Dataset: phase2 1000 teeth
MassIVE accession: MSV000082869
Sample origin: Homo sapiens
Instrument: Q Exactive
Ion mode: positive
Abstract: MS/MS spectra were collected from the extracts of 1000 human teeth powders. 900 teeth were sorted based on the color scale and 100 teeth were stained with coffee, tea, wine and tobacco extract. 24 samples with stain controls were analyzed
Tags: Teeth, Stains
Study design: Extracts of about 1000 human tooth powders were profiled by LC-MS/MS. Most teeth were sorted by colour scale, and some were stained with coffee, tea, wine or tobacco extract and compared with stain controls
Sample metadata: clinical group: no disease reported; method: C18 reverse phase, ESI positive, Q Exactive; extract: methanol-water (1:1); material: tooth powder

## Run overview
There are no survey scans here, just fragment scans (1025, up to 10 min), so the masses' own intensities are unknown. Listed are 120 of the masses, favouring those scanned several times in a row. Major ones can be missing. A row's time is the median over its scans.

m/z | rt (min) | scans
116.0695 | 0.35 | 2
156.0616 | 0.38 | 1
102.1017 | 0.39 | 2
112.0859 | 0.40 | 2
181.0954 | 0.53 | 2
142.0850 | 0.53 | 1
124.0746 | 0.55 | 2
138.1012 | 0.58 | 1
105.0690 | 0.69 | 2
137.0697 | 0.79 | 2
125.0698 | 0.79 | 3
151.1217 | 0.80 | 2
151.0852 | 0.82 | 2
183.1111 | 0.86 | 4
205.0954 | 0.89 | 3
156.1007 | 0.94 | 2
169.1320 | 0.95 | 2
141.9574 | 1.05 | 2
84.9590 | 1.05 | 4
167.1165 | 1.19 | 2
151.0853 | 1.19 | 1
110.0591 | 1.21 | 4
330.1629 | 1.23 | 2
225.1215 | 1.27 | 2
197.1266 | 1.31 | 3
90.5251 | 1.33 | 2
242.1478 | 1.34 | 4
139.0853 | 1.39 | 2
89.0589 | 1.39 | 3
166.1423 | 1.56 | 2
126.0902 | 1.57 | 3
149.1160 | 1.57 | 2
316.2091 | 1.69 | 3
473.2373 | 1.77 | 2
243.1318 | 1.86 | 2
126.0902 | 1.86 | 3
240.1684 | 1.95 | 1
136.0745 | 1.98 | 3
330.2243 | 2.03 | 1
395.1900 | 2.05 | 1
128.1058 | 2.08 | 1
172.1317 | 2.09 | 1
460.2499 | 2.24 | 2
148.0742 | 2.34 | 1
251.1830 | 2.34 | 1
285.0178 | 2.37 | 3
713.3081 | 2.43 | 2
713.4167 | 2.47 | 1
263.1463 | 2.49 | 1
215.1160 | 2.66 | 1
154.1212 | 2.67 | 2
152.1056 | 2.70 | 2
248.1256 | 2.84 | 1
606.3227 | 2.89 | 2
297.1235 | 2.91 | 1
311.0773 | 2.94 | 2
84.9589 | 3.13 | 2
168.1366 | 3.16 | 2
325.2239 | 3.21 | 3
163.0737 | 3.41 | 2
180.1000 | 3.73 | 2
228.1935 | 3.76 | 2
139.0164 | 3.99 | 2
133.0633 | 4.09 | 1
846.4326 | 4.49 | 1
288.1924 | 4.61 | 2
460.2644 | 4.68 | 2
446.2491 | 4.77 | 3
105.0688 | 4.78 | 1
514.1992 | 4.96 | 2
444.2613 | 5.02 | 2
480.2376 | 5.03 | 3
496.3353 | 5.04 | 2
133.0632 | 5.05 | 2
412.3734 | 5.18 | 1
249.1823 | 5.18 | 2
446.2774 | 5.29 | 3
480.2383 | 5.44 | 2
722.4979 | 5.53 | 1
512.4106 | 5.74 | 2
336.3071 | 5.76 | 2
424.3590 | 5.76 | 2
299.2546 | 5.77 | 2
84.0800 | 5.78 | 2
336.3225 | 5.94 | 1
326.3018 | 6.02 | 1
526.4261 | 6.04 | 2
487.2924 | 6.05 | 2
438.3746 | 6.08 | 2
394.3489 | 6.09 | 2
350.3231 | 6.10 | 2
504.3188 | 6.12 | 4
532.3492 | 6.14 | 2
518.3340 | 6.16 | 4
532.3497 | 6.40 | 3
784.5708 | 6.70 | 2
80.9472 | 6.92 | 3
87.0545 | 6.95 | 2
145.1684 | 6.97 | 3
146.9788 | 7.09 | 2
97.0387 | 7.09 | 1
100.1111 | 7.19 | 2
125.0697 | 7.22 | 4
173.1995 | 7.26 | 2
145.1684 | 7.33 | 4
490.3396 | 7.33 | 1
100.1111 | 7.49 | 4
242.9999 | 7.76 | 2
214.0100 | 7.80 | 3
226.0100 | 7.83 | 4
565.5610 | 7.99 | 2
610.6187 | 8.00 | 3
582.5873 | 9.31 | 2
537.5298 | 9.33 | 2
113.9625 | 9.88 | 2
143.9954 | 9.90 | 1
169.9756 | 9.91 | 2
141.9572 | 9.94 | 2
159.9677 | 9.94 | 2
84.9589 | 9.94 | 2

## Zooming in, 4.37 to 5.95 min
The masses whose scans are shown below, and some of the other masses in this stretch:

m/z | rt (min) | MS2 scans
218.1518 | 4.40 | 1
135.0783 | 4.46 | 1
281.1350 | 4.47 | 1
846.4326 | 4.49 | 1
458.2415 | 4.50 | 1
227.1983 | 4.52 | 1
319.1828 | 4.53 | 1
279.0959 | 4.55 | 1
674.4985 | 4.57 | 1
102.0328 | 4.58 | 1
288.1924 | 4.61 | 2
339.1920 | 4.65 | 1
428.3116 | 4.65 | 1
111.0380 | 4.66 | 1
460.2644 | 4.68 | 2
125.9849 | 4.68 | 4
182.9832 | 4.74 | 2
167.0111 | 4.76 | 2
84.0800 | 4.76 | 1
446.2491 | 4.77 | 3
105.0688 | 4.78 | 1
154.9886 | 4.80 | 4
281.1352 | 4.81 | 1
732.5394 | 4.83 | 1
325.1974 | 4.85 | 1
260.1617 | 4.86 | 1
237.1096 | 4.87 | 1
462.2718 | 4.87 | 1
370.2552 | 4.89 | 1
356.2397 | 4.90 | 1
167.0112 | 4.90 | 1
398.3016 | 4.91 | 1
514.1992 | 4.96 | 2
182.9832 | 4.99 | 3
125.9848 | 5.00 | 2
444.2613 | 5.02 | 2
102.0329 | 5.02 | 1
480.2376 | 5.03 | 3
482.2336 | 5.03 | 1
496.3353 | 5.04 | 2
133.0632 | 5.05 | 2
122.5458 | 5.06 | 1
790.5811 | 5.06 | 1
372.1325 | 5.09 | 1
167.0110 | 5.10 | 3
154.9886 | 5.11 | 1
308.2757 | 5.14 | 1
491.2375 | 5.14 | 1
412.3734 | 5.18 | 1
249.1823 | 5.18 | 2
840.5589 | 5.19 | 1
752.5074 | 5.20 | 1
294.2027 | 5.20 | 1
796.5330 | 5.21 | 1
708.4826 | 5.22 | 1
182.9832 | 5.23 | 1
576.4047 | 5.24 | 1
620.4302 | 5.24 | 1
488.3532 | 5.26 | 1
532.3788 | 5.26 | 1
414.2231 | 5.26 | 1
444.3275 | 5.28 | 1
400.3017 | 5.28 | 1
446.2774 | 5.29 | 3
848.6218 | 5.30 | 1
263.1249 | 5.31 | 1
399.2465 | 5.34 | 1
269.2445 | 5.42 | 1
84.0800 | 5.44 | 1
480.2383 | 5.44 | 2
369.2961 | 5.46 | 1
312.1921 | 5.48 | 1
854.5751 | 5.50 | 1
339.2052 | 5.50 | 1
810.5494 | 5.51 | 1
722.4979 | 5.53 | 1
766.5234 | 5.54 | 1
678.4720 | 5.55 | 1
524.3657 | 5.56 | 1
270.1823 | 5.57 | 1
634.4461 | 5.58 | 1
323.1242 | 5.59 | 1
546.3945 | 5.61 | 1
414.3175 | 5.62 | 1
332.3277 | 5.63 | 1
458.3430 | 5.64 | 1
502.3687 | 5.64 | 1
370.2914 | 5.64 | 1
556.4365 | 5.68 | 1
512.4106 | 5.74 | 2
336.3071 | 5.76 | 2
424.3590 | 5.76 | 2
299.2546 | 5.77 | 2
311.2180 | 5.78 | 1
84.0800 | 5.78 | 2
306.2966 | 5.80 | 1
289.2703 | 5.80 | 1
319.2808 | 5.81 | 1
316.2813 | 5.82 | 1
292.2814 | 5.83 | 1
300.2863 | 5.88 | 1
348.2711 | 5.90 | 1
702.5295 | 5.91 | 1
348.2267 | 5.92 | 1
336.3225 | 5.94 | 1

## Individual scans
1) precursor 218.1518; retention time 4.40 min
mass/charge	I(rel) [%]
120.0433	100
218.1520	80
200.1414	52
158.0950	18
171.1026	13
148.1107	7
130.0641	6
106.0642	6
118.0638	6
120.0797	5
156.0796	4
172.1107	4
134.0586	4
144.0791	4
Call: Peaks explained: 200.1414 C14H18N+, 158.0950 C11H12N+, 120.0433 C7H6NO+. Ion C14H20NO+, likely [M+H]+ of C14H19NO; structure open.

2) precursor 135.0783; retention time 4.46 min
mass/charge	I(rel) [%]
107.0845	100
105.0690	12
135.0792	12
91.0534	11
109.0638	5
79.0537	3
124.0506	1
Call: Assigned ions: 109.0638 C7H9O+, 107.0845 C8H11+, 105.0690 C8H9+, 91.0534 C7H7+. Ion C9H11O+, likely [M+H]+ of C9H10O; structure open.
Candidates for C9H10O [M+H]+, with the chance of each:
- Cinnamic alcohol, OCC=Cc1ccccc1 (0.27)
- 2,4-Dimethylbenzaldehyde, Cc1ccc(C=O)c(C)c1 (0.11)
- 2-but-1-en-3-yn-2-ylpent-2-enal, C#CC(=C)C(C=O)=CCC (0.03)
- other (0.59)

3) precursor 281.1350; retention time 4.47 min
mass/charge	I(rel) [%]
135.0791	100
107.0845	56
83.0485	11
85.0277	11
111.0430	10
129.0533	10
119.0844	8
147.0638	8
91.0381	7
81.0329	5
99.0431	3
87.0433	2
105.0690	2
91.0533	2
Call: Small ions: 119.0844 C9H11+, 107.0845 C8H11+, 91.0381 C3H7O3+, 85.0277 C4H5O2+. Tentative formulas, best first: C10H21N2O7+, score 0.14. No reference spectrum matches.

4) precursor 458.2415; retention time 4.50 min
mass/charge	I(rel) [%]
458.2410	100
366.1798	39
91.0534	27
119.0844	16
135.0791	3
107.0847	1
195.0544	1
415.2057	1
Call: Small ions: 119.0844 C9H11+, 91.0534 C7H7+. Formula: undetermined. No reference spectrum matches.

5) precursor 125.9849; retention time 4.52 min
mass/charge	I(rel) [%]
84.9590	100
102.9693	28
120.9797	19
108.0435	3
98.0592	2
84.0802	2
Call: Probably not a sample metabolite as such: calcium adduct ion, CaC3H4NO2+.

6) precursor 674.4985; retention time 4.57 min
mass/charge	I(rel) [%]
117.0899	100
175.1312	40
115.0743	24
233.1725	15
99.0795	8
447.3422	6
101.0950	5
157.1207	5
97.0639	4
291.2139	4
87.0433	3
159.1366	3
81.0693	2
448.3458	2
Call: Assigned ions: 233.1725 C12H25O4+, 175.1312 C9H19O3+, 117.0899 C6H13O2+, 115.0743 C6H11O2+. Likely PPG (11), CC(O)COC(C)COC(C)COC(C)COC(C)COC(C)COC(C)COC(C)COC(C)COC(C)COC(C)CO (C33H68O12, [M+NH4]+). Class: Organooxygen compounds.
Candidates for C33H68O12 [M+NH4]+, with the chance of each:
- PPG (11), CC(O)COC(C)COC(C)COC(C)COC(C)COC(C)COC(C)COC(C)COC(C)COC(C)COC(C)CO (0.71)
- other (0.29)

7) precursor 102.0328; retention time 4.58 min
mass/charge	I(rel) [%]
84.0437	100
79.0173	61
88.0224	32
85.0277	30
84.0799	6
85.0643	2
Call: Formula: undetermined. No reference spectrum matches.

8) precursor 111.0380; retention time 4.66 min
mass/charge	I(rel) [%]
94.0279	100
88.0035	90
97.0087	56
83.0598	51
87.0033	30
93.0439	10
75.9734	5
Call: Formula: undetermined. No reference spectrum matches.

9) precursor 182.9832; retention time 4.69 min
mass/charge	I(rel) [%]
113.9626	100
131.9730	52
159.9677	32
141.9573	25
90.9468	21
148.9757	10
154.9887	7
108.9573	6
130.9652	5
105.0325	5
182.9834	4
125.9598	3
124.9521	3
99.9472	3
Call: Likely inorganic or metal-containing ion.

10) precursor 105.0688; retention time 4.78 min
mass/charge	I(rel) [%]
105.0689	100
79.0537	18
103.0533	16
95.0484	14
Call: The ion is C8H9+.

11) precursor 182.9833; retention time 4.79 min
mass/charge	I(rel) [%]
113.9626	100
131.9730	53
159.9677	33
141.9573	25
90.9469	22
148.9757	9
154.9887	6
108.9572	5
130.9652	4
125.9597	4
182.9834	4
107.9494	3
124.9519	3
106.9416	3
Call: Likely inorganic or metal-containing ion.

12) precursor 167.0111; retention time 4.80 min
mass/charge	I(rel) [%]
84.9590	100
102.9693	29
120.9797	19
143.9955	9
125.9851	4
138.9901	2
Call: Likely inorganic or metal-containing ion.

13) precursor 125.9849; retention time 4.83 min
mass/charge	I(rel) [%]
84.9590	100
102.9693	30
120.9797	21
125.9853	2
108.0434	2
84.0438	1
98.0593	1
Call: Probably not a sample metabolite as such: calcium adduct ion, CaC3H4NO2+.

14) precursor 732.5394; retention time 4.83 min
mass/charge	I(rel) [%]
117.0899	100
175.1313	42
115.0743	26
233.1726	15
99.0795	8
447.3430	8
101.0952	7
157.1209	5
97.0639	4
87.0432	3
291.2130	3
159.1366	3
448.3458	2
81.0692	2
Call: Assigned ions: 175.1313 C9H19O3+, 117.0899 C6H13O2+, 115.0743 C6H11O2+. Likely PPG (12), CC(O)COC(C)COC(C)COC(C)COC(C)COC(C)COC(C)COC(C)COC(C)COC(C)COC(C)COC(C)CO (C36H74O13, [M+NH4]+).
Candidates for C36H74O13 [M+NH4]+, with the chance of each:
- PPG (12), CC(O)COC(C)COC(C)COC(C)COC(C)COC(C)COC(C)COC(C)COC(C)COC(C)COC(C)COC(C)CO (0.89)
- other (0.11)

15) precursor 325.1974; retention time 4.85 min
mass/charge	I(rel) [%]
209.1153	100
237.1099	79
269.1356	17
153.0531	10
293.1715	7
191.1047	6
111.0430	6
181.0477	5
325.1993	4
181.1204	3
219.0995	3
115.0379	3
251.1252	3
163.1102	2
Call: Ion C18H29O5+, likely [M+H]+ of C18H28O5; structure open.

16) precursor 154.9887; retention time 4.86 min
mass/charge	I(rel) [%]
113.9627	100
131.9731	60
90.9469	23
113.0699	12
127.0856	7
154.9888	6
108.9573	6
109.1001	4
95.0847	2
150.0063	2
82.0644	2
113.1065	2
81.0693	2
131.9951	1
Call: Likely inorganic or metal-containing ion.

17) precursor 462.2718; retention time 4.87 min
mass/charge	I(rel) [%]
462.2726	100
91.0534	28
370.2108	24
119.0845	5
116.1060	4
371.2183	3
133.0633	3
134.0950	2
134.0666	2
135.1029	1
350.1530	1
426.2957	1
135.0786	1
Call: Small ions: 134.0950 C9H12N+, 119.0845 C9H11+, 91.0534 C7H7+. Formula: undetermined. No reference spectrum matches.

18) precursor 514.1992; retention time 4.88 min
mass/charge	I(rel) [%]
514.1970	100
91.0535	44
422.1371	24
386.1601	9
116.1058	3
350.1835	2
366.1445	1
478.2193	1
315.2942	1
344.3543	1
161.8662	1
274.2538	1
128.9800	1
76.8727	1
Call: Small ions: 91.0535 C7H7+. Tentative formulas, best first: C26H32N3O6S+, score 0.12. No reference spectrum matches.

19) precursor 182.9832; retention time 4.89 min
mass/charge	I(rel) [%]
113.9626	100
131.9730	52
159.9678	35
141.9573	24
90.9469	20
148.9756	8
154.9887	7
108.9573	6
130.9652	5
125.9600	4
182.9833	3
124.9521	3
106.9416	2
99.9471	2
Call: Likely inorganic or metal-containing ion.

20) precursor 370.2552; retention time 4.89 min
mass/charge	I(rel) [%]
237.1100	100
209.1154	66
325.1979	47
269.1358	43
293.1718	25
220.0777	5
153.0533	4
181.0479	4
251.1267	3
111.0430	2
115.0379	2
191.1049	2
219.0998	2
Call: Best ion formula, uncertain: C20H36NO5+. A better scan would help confirm this.
Candidates for C20H32O5 [M+NH4]+, with the chance of each:
- PGI2, CCCCCC(O)C=CC1C(O)CC2OC(=CCCCC(=O)O)CC21 (0.11)
- Prostaglandin E2, CCCCCC(O)C=CC1C(O)CC(=O)C1CC=CCCCC(=O)O (0.07)
- other (0.82)

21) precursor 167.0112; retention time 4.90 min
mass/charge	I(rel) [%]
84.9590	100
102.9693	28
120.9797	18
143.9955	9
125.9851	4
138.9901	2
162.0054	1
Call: Likely inorganic or metal-containing ion.

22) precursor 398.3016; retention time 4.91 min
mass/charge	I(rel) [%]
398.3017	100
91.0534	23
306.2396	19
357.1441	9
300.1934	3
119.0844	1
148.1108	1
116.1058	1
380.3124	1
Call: Assigned ions: 306.2396 C19H32NO2+, 300.1934 C19H26NO2+, 119.0844 C9H11+, 91.0534 C7H7+. Ion C26H40NO2+, likely [M]+ of C26H40NO2; structure open. Class: Benzene and substituted derivatives.
Candidates for C26H40NO2 [M]+, with the chance of each:
- CC(C)CC(C)(C)c1ccc(OCCOCC[N+](C)(C)Cc2ccccc2)cc1 (0.24)
- other (0.76)

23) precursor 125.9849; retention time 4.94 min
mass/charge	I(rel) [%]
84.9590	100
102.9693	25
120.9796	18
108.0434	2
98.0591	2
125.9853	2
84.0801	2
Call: Probably not a sample metabolite as such: calcium adduct ion, CaC3H4NO2+.

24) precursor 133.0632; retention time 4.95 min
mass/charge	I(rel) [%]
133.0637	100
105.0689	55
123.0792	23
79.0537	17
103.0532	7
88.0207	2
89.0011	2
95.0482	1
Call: Fragments: 105.0689 C8H9+, 103.0532 C8H7+, 79.0537 C6H7+. Ion C9H9O+, likely [M+H]+ of C9H8O; structure open.

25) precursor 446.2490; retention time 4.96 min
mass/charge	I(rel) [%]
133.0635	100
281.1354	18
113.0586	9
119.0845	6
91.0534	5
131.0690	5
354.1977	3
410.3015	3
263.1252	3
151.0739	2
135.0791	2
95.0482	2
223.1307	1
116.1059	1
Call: Fragments: 281.1354 C15H21O5+, 133.0635 C9H9O+, 113.0586 C6H9O2+. Ion C25H36NO6+, likely [M+NH4]+ of C25H32O6; structure open.
Candidates for C25H32O6 [M+NH4]+, with the chance of each:
- Cc1ccc(C2OC3COC(c4ccc(C(C)C)cc4)OC3C(C(O)CO)O2)cc1C (0.18)
- Cc1ccc(C2OCC3OC(c4ccc(C(C)C)cc4)OC(C(O)CO)C3O2)cc1C (0.10)
- Cc1ccc(C2OC(C(O)CO)C3OC(c4ccc(C)c(C)c4)OC(C)C3O2)cc1C (0.05)
- other (0.67)

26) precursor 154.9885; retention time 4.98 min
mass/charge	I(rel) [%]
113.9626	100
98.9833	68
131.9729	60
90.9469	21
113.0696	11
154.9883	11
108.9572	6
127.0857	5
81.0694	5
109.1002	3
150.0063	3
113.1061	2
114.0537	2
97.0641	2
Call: Likely inorganic or metal-containing ion.

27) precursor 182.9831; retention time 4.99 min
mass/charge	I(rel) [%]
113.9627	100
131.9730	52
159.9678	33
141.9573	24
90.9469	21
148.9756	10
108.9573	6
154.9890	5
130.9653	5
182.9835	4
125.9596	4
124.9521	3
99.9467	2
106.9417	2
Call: Likely inorganic or metal-containing ion.

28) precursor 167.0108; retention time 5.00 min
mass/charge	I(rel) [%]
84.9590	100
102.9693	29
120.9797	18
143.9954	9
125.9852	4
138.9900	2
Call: Probably not a sample metabolite as such: calcium adduct ion, CaC3H8N2O2Na+.

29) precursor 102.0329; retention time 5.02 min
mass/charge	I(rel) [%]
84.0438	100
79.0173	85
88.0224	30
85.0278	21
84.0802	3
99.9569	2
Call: Formula: undetermined. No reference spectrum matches.

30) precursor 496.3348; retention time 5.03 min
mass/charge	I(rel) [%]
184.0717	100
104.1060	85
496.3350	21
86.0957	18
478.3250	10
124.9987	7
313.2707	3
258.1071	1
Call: Assigned ions: 478.3250 C24H49NO6P+, 184.0717 C5H15NO4P+, 124.9987 C2H6O4P+, 104.1060 C5H14NO+, 86.0957 C5H12N+. The ion is C24H51NO7P+. Class: Glycerophospholipids.

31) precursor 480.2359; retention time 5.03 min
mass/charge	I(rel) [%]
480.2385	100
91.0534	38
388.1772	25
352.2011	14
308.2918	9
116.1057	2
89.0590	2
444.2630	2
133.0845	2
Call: Small ions: 91.0534 C7H7+, 89.0590 C4H9O2+. Formula: undetermined. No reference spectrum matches.

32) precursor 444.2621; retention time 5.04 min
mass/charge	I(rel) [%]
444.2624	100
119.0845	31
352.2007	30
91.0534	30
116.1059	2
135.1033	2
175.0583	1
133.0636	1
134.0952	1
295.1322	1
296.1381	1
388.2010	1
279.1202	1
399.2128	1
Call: Small ions: 119.0845 C9H11+, 91.0534 C7H7+. Formula: undetermined. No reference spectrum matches.

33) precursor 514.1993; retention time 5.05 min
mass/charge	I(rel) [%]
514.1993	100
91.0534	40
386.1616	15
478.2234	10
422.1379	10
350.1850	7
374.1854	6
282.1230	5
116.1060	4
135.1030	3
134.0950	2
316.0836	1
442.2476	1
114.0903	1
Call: Small ions: 134.0950 C9H12N+, 91.0534 C7H7+. Formula: undetermined. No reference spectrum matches.

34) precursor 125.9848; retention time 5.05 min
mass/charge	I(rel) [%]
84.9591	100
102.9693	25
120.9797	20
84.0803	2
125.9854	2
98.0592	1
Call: Probably not a sample metabolite as such: calcium adduct ion, CaC3H4NO2+.

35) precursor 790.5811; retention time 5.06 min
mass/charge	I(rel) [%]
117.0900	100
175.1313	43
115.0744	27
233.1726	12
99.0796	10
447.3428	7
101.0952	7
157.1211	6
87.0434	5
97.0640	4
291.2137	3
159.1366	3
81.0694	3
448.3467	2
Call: Assigned ions: 175.1313 C9H19O3+, 117.0900 C6H13O2+, 115.0744 C6H11O2+. Likely CC(O)COC(C)COC(C)COC(C)COC(C)COC(C)COC(C)COC(C)COC(C)COC(C)COC(C)COC(C)COC(C)CO (C39H80O14, [M+NH4]+). Class: Organooxygen compounds.
Candidates for C39H80O14 [M+NH4]+, with the chance of each:
- CC(O)COC(C)COC(C)COC(C)COC(C)COC(C)COC(C)COC(C)COC(C)COC(C)COC(C)COC(C)COC(C)CO (0.76)
- other (0.24)

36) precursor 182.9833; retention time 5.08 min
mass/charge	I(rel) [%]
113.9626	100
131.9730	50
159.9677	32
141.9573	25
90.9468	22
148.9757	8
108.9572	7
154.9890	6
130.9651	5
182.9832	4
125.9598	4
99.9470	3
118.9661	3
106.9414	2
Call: Probably not a sample metabolite as such: iron adduct ion, FeC5H7N2O2+.

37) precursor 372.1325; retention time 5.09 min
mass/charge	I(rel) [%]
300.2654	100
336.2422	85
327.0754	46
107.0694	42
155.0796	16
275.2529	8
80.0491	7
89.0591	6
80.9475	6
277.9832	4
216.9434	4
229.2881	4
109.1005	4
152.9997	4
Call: Small ions: 107.0694 C4H11O3+, 89.0591 C4H9O2+, 80.0491 C5H6N+. Formula: undetermined. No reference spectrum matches.

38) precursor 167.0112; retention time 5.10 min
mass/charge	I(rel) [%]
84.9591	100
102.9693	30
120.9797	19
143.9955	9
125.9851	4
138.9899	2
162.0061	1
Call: Likely inorganic or metal-containing ion.

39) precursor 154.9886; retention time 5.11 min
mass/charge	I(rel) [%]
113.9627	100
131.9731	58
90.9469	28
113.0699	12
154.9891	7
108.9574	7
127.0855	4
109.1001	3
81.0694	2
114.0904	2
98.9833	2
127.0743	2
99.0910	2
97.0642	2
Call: Likely inorganic or metal-containing ion.

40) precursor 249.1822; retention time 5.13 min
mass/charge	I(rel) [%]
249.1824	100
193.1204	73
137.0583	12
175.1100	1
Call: Peaks explained: 193.1204 C12H17O2+, 137.0583 C8H9O2+. Likely 3',5'-Bis(tert-butyl)-4'-hydroxyacetophenone, CC(=O)c1cc(C(C)(C)C)c(O)c(C(C)(C)C)c1 (C16H24O2, [M+H]+).
Candidates for C16H24O2 [M+H]+, with the chance of each:
- 3',5'-Bis(tert-butyl)-4'-hydroxyacetophenone, CC(=O)c1cc(C(C)(C)C)c(O)c(C(C)(C)C)c1 (0.86)
- 1-(3,5-dibutyl-4-hydroxyphenyl)ethanone, CCCCc1cc(C(C)=O)cc(CCCC)c1O (0.04)
- other (0.10)

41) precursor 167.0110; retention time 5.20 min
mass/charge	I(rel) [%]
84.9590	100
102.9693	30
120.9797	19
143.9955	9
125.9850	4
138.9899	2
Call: Likely inorganic or metal-containing ion.

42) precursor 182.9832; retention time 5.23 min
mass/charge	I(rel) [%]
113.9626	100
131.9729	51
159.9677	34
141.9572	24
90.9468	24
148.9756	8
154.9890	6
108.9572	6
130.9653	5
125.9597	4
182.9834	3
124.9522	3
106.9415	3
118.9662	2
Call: Likely inorganic or metal-containing ion.

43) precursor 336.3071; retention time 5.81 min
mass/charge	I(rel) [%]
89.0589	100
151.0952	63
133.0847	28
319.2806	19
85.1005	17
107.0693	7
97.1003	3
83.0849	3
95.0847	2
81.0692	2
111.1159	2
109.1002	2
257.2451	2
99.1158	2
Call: Fragment formulas: 319.2806 C18H39O4+, 151.0952 C6H15O4+, 107.0693 C4H11O3+, 85.1005 C6H13+. [M+NH4]+ of C18H38O4; probably Triethylene Glycol Monododecyl Ether, CCCCCCCCCCCCOCCOCCOCCO or a near isomer.

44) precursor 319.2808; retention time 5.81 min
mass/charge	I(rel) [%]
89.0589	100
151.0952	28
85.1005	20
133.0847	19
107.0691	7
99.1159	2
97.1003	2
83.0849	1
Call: Comes out with scan 43, and together they fit one molecule, C18H38O4, as [M+NH4]+ there and [M+H]+ here. That would make the ion C18H39O4+.

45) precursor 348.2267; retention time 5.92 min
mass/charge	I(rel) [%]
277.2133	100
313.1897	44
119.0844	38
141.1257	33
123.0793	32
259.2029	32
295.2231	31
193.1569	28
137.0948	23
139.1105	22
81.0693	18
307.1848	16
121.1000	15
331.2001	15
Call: Fragment formulas: 313.1897 C19H25N2O2+, 277.2133 C18H29O2+. Formula only (level 4): C19H29N3O3, [M+H]+.

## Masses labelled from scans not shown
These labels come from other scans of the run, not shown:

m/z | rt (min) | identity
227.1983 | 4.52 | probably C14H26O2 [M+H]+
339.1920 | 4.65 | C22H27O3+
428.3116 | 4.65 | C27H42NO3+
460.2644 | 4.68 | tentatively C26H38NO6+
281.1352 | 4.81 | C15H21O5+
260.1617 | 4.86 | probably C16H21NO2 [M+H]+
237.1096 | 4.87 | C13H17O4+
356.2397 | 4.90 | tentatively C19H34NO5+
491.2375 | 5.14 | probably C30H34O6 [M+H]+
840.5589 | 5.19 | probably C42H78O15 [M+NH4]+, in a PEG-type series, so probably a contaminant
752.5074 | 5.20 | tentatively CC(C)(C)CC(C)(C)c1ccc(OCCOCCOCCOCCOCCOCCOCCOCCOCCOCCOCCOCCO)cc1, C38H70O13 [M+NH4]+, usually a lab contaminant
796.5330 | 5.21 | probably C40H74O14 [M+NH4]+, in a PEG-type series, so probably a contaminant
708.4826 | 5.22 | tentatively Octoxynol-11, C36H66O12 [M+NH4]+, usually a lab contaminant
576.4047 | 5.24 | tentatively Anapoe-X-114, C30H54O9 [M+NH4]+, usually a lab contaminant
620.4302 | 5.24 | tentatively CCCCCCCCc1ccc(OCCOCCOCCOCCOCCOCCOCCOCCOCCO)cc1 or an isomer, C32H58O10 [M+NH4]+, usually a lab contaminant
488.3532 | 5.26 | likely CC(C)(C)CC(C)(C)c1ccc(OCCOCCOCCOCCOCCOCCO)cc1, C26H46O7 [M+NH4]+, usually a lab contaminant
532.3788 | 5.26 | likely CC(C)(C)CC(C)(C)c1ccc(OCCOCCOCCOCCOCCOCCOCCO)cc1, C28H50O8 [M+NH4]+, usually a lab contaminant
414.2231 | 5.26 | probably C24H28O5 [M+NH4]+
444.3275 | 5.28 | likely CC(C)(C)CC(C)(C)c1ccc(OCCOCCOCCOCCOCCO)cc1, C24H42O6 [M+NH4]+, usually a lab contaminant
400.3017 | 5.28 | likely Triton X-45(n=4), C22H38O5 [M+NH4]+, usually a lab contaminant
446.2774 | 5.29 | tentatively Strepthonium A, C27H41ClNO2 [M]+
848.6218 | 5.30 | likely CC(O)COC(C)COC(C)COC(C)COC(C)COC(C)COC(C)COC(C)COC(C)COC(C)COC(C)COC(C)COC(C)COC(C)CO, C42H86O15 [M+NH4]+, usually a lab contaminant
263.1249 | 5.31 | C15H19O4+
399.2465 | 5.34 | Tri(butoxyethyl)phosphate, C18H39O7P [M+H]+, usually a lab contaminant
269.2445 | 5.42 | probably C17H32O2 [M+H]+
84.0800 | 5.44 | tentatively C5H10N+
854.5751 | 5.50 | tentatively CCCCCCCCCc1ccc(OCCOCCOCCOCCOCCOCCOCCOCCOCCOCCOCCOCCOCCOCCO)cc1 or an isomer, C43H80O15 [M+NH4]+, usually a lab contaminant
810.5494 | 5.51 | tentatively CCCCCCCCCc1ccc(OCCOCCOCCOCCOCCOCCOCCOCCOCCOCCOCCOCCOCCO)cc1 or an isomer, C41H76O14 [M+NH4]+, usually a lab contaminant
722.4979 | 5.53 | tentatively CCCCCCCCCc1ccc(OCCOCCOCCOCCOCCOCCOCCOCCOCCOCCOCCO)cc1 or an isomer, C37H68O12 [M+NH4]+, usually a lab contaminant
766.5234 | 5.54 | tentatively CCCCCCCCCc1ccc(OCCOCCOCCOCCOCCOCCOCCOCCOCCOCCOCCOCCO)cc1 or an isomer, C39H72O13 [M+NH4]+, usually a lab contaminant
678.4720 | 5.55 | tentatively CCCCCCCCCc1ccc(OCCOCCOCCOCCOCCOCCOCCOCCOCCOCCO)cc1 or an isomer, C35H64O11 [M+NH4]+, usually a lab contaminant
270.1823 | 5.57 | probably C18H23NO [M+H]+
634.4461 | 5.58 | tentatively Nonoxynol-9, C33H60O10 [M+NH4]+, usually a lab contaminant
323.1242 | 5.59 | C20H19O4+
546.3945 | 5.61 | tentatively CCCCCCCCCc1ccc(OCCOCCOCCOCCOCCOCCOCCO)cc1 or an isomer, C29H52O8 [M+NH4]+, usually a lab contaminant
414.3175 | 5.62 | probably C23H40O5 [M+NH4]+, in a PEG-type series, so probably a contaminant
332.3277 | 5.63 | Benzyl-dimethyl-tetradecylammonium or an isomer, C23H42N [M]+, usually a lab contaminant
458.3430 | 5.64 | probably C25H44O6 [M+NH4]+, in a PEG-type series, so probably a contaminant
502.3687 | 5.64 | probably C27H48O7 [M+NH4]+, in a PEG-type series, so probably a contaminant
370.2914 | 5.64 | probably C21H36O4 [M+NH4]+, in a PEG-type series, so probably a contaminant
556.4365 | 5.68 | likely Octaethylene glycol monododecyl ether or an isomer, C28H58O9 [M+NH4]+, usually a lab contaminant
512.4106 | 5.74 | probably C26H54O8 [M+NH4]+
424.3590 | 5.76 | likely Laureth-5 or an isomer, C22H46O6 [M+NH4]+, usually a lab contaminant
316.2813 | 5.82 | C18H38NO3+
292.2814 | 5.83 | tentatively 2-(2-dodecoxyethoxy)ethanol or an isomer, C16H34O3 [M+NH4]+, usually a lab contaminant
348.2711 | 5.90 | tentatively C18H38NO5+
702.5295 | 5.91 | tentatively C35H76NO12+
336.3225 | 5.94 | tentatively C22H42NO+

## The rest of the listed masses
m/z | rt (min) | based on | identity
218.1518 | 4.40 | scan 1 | probably C14H19NO [M+H]+
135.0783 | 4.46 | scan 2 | probably C9H10O [M+H]+
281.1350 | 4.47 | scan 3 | unknown
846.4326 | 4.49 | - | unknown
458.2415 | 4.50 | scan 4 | unknown
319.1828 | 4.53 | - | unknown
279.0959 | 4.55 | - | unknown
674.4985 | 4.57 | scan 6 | likely PPG (11), C33H68O12 [M+NH4]+, usually a lab contaminant
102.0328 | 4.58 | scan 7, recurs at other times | unknown (perhaps background, or a peak's tail)
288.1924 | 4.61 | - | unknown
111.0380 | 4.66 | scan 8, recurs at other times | unknown (perhaps background, or a peak's tail)
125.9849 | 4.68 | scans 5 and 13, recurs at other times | probably a calcium adduct ion (perhaps background, or a peak's tail)
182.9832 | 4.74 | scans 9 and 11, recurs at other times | probably an inorganic or metal-containing ion (perhaps background, or a peak's tail)
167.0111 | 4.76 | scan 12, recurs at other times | probably an inorganic or metal-containing ion (perhaps background, or a peak's tail)
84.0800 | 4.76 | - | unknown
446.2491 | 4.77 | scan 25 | probably C25H32O6 [M+NH4]+
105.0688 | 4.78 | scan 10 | probably C8H9+
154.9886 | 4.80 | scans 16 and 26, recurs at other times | probably an inorganic or metal-containing ion (perhaps background, or a peak's tail)
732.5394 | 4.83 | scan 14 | likely PPG (12), C36H74O13 [M+NH4]+, usually a lab contaminant
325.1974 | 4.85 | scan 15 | probably C18H28O5 [M+H]+
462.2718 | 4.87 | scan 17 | unknown
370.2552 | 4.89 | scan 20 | tentatively C20H36NO5+
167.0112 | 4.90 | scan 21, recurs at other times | probably an inorganic or metal-containing ion (perhaps background, or a peak's tail)
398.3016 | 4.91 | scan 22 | probably C26H40NO2 [M]+
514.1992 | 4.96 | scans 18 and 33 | unknown
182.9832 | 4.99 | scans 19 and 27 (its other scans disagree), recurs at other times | probably an inorganic or metal-containing ion (perhaps background, or a peak's tail)
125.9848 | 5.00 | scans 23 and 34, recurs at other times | probably a calcium adduct ion (perhaps background, or a peak's tail)
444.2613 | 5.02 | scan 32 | unknown
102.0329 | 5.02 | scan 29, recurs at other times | unknown (perhaps background, or a peak's tail)
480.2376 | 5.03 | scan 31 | unknown
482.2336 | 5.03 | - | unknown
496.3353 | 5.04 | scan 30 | C24H51NO7P+
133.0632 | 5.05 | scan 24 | probably C9H8O [M+H]+
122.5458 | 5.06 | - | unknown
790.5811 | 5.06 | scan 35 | likely CC(O)COC(C)COC(C)COC(C)COC(C)COC(C)COC(C)COC(C)COC(C)COC(C)COC(C)COC(C)COC(C)CO, C39H80O14 [M+NH4]+, usually a lab contaminant
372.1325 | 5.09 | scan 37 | unknown
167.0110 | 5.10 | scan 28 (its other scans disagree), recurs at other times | probably a calcium adduct ion (perhaps background, or a peak's tail)
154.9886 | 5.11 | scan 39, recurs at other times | probably an inorganic or metal-containing ion (perhaps background, or a peak's tail)
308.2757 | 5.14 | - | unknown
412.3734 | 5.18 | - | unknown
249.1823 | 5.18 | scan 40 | likely 3',5'-Bis(tert-butyl)-4'-hydroxyacetophenone, C16H24O2 [M+H]+, usually a lab contaminant
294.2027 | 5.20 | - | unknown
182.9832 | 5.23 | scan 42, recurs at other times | probably an inorganic or metal-containing ion (perhaps background, or a peak's tail)
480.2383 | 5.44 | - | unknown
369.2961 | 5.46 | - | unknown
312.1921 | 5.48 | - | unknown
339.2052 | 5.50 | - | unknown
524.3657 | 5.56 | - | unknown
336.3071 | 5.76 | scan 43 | likely Triethylene Glycol Monododecyl Ether or an isomer, C18H38O4 [M+NH4]+, usually a lab contaminant
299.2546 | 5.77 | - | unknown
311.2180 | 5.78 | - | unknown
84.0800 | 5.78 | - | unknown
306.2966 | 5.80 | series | probably an ethoxylated polymer, in a series 44.026 Da apart in neutral mass
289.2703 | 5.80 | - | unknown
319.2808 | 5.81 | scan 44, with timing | probably [M+H]+ of the molecule that gives 336.3071 (likely Triethylene Glycol Monododecyl Ether or an isomer), usually a lab contaminant
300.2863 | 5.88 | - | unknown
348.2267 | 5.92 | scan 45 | probably C19H29N3O3 [M+H]+

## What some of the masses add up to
- At 5.76 min, 2 masses probably come from one molecule, likely Triethylene Glycol Monododecyl Ether or an isomer (C18H38O4), usually a lab contaminant: 336.3071 [M+NH4]+ and 319.2808 [M+H]+.